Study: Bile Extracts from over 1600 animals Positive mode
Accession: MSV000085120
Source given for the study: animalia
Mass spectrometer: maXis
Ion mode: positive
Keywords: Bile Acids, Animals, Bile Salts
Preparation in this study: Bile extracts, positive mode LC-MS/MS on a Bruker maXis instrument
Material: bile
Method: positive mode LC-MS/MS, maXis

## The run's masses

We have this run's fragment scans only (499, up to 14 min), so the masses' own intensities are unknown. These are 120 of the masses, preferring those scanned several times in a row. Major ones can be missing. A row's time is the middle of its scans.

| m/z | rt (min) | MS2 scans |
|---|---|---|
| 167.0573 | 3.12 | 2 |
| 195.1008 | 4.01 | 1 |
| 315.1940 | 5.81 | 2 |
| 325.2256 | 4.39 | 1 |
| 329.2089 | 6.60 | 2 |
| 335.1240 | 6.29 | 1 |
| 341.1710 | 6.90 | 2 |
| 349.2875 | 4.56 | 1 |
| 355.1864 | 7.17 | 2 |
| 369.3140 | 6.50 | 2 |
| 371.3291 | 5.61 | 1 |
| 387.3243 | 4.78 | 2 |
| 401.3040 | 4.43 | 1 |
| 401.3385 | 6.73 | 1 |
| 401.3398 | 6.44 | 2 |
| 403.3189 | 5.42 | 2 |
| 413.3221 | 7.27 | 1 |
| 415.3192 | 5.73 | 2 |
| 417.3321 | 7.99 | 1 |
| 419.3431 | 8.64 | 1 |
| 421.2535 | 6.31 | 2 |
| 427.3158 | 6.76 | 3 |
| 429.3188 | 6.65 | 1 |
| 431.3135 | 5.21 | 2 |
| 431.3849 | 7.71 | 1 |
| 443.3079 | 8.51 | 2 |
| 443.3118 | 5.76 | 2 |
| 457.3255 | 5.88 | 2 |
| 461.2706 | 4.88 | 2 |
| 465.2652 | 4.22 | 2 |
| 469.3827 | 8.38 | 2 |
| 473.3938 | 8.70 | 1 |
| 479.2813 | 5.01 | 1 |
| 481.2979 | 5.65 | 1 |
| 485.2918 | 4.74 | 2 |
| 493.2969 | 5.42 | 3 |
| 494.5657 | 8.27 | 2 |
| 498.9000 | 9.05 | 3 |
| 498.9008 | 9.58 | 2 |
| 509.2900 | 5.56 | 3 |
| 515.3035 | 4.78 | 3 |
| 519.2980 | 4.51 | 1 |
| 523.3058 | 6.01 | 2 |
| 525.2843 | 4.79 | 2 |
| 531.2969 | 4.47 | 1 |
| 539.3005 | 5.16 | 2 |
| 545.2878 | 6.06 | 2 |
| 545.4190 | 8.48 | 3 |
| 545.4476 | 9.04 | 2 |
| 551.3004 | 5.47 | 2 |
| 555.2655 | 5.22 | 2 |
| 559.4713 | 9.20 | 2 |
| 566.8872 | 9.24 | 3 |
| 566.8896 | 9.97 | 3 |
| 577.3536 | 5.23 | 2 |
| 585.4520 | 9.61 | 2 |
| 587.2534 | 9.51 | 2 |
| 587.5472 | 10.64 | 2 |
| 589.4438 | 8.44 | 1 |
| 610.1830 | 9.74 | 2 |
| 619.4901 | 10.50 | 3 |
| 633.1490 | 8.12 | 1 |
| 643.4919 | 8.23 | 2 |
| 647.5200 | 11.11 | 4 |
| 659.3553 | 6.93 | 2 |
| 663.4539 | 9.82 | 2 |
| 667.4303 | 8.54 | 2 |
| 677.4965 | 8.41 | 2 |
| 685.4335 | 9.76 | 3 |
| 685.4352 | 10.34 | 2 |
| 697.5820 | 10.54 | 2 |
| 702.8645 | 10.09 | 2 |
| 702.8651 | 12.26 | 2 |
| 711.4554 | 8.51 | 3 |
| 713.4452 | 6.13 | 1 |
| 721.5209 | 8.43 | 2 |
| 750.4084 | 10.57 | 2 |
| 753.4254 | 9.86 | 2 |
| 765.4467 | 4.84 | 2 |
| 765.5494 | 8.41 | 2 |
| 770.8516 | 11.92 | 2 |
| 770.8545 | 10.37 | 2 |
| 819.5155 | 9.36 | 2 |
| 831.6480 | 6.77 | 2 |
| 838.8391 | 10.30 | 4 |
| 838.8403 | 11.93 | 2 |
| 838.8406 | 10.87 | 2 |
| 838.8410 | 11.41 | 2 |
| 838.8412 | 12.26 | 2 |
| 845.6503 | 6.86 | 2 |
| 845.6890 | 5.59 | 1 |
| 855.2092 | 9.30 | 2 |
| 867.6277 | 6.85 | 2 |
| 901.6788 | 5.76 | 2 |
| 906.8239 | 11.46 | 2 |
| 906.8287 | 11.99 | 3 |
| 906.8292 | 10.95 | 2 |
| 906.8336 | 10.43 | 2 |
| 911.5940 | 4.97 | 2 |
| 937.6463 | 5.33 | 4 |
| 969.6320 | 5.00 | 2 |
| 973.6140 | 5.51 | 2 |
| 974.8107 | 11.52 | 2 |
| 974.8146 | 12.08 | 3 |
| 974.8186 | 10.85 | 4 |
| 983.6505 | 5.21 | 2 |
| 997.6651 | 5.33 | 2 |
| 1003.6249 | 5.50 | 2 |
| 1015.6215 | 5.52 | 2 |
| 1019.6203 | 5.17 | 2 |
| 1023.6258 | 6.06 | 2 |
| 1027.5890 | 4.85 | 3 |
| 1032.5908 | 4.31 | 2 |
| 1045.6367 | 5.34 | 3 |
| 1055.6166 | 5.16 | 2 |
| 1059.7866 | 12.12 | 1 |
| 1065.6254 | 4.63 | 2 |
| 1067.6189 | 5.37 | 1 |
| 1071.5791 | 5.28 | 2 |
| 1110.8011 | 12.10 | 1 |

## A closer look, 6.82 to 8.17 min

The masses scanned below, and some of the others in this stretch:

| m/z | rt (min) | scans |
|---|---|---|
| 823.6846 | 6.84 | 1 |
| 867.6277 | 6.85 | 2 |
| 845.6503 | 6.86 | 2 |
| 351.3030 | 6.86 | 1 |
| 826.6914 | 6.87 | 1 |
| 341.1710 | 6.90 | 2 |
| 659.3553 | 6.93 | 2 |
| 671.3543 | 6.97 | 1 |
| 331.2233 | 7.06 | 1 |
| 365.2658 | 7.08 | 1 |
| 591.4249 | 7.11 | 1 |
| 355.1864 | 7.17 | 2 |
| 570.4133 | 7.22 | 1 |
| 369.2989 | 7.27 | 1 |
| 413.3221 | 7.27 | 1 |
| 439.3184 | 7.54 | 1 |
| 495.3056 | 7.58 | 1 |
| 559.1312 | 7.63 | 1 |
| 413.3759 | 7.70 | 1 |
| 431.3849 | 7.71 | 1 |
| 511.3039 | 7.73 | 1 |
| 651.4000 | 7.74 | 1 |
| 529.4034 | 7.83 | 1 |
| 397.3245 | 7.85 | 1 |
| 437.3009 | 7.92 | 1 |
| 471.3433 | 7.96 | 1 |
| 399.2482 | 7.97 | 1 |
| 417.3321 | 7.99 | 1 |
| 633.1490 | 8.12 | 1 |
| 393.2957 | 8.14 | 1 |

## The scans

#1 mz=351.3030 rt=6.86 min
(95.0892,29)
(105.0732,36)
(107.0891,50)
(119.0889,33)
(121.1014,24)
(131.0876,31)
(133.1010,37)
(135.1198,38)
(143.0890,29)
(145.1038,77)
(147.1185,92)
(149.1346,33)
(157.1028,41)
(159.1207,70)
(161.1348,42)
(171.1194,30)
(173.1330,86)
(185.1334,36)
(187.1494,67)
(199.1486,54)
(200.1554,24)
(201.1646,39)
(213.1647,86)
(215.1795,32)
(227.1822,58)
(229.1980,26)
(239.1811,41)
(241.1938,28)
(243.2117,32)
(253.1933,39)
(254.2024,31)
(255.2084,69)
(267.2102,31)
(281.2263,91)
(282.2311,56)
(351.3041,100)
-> Composition C26H39+; not identified further. Estimated probability 0.94.
Fragment ions:
351.3041 C26H39+ precursor
281.2263 C21H29+ (C5H10 lost)
267.2102 C20H27+ (C6H12 lost)
255.2084 C19H27+ (C7H12 lost)
253.1933 C19H25+ (C7H14 lost)
243.2117 C18H27+
241.1938 C18H25+
239.1811 C18H23+
215.1795 C16H23+
213.1647 C16H21+
201.1646 C15H21+
199.1486 C15H19+
187.1494 C14H19+
185.1334 C14H17+
173.1330 C13H17+
133.1010 C10H13+
121.1014 C9H13+

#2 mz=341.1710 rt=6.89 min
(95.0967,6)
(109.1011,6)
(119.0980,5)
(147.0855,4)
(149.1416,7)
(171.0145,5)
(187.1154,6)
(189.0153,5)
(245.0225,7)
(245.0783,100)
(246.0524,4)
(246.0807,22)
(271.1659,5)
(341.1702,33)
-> C19H26NaO4+; most likely C19H26O4 as [M+Na]+. No structure assigned. This scan alone may not settle the call. Estimated probability 0.71.
Fragment ions:
341.1702 C19H26NaO4+ precursor
271.1659 C16H24NaO2+ (C3H2O2 lost)
189.0153 C8H6NaO4+
109.1011 C8H13+
Chance of each structure for C19H26O4 [M+Na]+:
CCCCOC(=O)c1ccccc1C(=O)OC1(C)CCCCC1 0.30
CC(C)COC(=O)c1ccccc1C(=O)OC1(C)CCCCC1 0.08
CCCCOC(=O)c1ccccc1C(=O)OC(C)C1CCCC1 0.05
not listed 0.57

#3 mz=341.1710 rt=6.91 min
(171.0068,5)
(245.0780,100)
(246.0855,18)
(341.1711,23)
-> C19H26NaO4+; most likely C19H26O4 as [M+Na]+. No structure assigned. Estimated probability 0.75.
Chance of each structure for C19H26O4 [M+Na]+:
CCCCOC(=O)c1ccccc1C(=O)OC1(C)CCCCC1 0.42
CC(C)COC(=O)c1ccccc1C(=O)OC1(C)CCCCC1 0.11
CCCCOC(=O)c1ccccc1C(=O)OC(C)C1CCCC1 0.07
not listed 0.40

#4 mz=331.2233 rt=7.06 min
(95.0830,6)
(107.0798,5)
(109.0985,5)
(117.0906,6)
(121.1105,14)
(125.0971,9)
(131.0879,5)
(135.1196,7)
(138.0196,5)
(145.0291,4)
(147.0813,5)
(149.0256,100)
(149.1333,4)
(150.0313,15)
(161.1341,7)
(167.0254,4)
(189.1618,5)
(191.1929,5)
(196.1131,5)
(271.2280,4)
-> Composition C19H32NaO3+; not identified further. Another ion of the same compound would help confirm this. Much of the strong signal is not assigned to this ion.

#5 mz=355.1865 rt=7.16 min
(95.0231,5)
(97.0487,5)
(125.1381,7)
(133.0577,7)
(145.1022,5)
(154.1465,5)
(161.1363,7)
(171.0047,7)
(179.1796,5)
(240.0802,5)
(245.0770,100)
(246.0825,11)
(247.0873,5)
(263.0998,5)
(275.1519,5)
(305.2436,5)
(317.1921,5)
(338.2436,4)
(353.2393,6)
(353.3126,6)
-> Ion formula probably C20H28NaO4+. Estimated probability 0.67.
Fragment ions:
245.0770 C12H14NaO4+
179.1796 C13H23+
145.1022 C11H13+

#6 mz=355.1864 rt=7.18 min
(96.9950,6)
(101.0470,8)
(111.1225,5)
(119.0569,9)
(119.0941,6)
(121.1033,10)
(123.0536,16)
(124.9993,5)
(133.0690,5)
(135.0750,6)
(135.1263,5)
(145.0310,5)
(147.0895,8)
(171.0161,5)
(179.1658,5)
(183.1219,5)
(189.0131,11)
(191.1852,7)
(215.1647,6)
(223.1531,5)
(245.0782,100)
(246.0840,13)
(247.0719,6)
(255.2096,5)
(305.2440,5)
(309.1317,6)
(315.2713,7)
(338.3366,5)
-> C20H28NaO4+; most likely C20H28O4 as [M+Na]+. No structure assigned. Estimated probability 0.88. Likely class: Benzene and substituted derivatives. This scan alone may not settle the call.
Fragment ions:
215.1647 C12H23O3+

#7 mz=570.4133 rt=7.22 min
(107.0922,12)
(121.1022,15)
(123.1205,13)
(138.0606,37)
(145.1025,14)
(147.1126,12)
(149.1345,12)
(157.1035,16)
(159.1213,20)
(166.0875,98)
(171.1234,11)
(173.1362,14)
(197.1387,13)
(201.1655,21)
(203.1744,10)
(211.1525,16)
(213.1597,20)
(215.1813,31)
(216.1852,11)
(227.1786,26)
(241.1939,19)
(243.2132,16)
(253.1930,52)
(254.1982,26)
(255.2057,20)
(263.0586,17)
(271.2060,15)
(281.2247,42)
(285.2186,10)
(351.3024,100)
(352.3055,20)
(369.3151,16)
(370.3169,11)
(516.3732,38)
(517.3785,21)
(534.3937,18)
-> Mass differences fit 2 H2O to 534.3937. Fragments with one fitting formula: 121.1022 C9H13+. Formula: undetermined. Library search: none.

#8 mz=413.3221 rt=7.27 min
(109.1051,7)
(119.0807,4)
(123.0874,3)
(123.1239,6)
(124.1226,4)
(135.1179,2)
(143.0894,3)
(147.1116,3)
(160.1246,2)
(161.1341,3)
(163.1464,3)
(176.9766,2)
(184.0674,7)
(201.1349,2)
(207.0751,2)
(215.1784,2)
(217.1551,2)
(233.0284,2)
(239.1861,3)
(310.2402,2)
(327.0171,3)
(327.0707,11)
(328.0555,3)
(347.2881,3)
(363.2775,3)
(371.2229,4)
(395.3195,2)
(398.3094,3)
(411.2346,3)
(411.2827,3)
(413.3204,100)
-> Fragments with one fitting formula: 147.1116 C6H15N2O2+, 135.1179 C10H15+. Formula: undetermined. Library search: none.

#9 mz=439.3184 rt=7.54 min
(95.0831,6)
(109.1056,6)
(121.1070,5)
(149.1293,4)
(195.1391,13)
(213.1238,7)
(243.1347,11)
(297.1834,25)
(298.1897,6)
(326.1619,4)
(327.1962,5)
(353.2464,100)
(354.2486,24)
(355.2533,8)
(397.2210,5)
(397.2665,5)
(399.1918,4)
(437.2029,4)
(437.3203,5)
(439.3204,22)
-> Composition C27H44NaO3+; not identified further. Another ion of the same compound would help confirm this.

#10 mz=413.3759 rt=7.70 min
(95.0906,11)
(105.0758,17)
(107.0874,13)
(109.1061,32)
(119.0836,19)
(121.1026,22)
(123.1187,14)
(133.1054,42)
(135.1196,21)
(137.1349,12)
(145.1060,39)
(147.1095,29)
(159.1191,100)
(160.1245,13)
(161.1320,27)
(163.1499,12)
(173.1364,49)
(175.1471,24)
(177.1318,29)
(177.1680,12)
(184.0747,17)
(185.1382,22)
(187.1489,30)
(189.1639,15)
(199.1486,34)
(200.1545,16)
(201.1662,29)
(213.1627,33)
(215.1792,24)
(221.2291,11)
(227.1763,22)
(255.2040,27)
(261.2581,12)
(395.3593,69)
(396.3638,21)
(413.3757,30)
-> Ion formula probably C29H49O+. Much of the strong signal is not assigned to this ion.

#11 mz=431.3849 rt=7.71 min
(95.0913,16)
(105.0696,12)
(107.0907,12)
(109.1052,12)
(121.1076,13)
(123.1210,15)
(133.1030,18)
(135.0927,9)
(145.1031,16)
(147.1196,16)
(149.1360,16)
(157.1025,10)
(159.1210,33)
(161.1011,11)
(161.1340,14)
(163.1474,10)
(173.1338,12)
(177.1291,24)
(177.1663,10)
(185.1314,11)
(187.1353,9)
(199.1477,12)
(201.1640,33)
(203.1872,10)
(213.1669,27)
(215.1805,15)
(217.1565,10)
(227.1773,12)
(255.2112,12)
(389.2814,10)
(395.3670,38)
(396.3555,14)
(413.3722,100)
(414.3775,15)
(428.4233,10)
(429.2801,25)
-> Ion formula probably C29H51O2+. Another ion of the same compound would help confirm this.

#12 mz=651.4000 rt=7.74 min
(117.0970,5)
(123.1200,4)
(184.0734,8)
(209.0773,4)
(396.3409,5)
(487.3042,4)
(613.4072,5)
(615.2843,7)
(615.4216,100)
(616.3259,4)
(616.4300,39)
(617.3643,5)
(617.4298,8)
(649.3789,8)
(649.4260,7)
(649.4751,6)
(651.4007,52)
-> C35H61ClNaO7+; most likely C35H61ClO7 as [M+Na]+. No structure assigned. This scan alone may not settle the call. Estimated probability 0.81.
Fragment ions:
651.4007 C35H61ClNaO7+ precursor
615.4216 C35H60NaO7+ (HCl lost)
487.3042 C27H44NaO6+
209.0773 C9H14NaO4+
Chance of each structure for C35H61ClO7 [M+Na]+:
CCC(CCC(C)C1CCC2C3CC(Cl)C4(O)CC(OC5OC(CO)C(O)C(O)C5O)CCC4(C)C3CCC12C)C(C)C 0.37
not listed 0.63

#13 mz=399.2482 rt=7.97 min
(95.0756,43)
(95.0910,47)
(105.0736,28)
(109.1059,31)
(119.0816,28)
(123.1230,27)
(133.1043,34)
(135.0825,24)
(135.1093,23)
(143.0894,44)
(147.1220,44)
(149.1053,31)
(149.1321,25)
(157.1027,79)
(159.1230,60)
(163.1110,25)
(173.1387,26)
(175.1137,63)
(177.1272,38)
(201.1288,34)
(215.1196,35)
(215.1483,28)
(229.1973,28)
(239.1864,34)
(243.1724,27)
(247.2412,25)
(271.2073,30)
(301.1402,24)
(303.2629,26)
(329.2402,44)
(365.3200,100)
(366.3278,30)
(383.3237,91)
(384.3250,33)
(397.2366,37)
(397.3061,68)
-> Composition C18H40O7P+; not identified further. Another ion of the same compound would help confirm this. Much of the strong signal is not assigned to this ion.

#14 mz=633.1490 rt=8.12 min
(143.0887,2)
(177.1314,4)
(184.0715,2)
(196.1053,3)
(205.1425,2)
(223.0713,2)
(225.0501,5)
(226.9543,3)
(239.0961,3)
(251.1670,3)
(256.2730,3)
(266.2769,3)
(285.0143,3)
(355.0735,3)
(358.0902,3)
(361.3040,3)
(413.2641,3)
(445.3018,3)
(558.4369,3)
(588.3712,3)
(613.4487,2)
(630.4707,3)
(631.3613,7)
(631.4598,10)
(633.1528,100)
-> Likely siloxane background ion. This scan alone may not settle the call. Estimated probability 0.93.

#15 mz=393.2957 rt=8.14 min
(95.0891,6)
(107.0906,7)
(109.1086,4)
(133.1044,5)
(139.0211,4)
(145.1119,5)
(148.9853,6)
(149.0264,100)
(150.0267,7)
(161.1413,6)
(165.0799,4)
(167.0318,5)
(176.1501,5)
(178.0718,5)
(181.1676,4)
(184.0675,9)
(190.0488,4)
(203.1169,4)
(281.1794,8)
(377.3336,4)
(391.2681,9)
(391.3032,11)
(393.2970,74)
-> Ion formula probably C22H42NaO4+. This scan alone may not settle the call. Much of the strong signal is not assigned to this ion.

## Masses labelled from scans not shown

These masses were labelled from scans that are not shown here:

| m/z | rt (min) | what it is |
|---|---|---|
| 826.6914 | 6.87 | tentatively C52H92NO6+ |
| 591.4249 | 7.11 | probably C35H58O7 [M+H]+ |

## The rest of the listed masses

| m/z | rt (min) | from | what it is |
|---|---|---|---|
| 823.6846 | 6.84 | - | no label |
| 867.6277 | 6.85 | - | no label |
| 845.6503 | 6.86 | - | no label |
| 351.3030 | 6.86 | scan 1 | C26H39+ |
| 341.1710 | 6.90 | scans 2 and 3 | probably C19H26O4 [M+Na]+ |
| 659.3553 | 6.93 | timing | probably [2M+Na]+ of the molecule that gives 341.1710 (C19H26O4) |
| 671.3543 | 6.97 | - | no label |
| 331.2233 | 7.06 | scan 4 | probably C19H32NaO3+ (the spectrum may be mixed) |
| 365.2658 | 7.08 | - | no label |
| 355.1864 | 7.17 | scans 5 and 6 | probably C20H28O4 [M+Na]+ |
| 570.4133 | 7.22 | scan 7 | no label |
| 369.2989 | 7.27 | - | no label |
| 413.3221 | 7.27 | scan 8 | no label |
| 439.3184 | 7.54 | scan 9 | probably C27H44NaO3+ |
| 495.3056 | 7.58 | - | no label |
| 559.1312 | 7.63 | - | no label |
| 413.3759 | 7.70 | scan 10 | tentatively C29H49O+ (the spectrum may be mixed) |
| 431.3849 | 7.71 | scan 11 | tentatively C29H51O2+ |
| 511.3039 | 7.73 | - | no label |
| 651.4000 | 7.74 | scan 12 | probably C35H61ClO7 [M+Na]+ |
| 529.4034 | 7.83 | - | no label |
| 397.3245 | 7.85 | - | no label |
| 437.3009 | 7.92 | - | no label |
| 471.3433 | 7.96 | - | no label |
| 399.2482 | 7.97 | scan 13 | probably C18H40O7P+ (the spectrum may be mixed) |
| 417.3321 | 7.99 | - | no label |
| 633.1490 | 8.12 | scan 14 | probably a siloxane background ion |
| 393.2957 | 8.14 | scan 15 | tentatively C22H42NaO4+ (the spectrum may be mixed) |

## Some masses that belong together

- At 6.90 min, 2 masses probably come from one molecule, C19H26O4: 341.1710 [M+Na]+ and 659.3553 [2M+Na]+.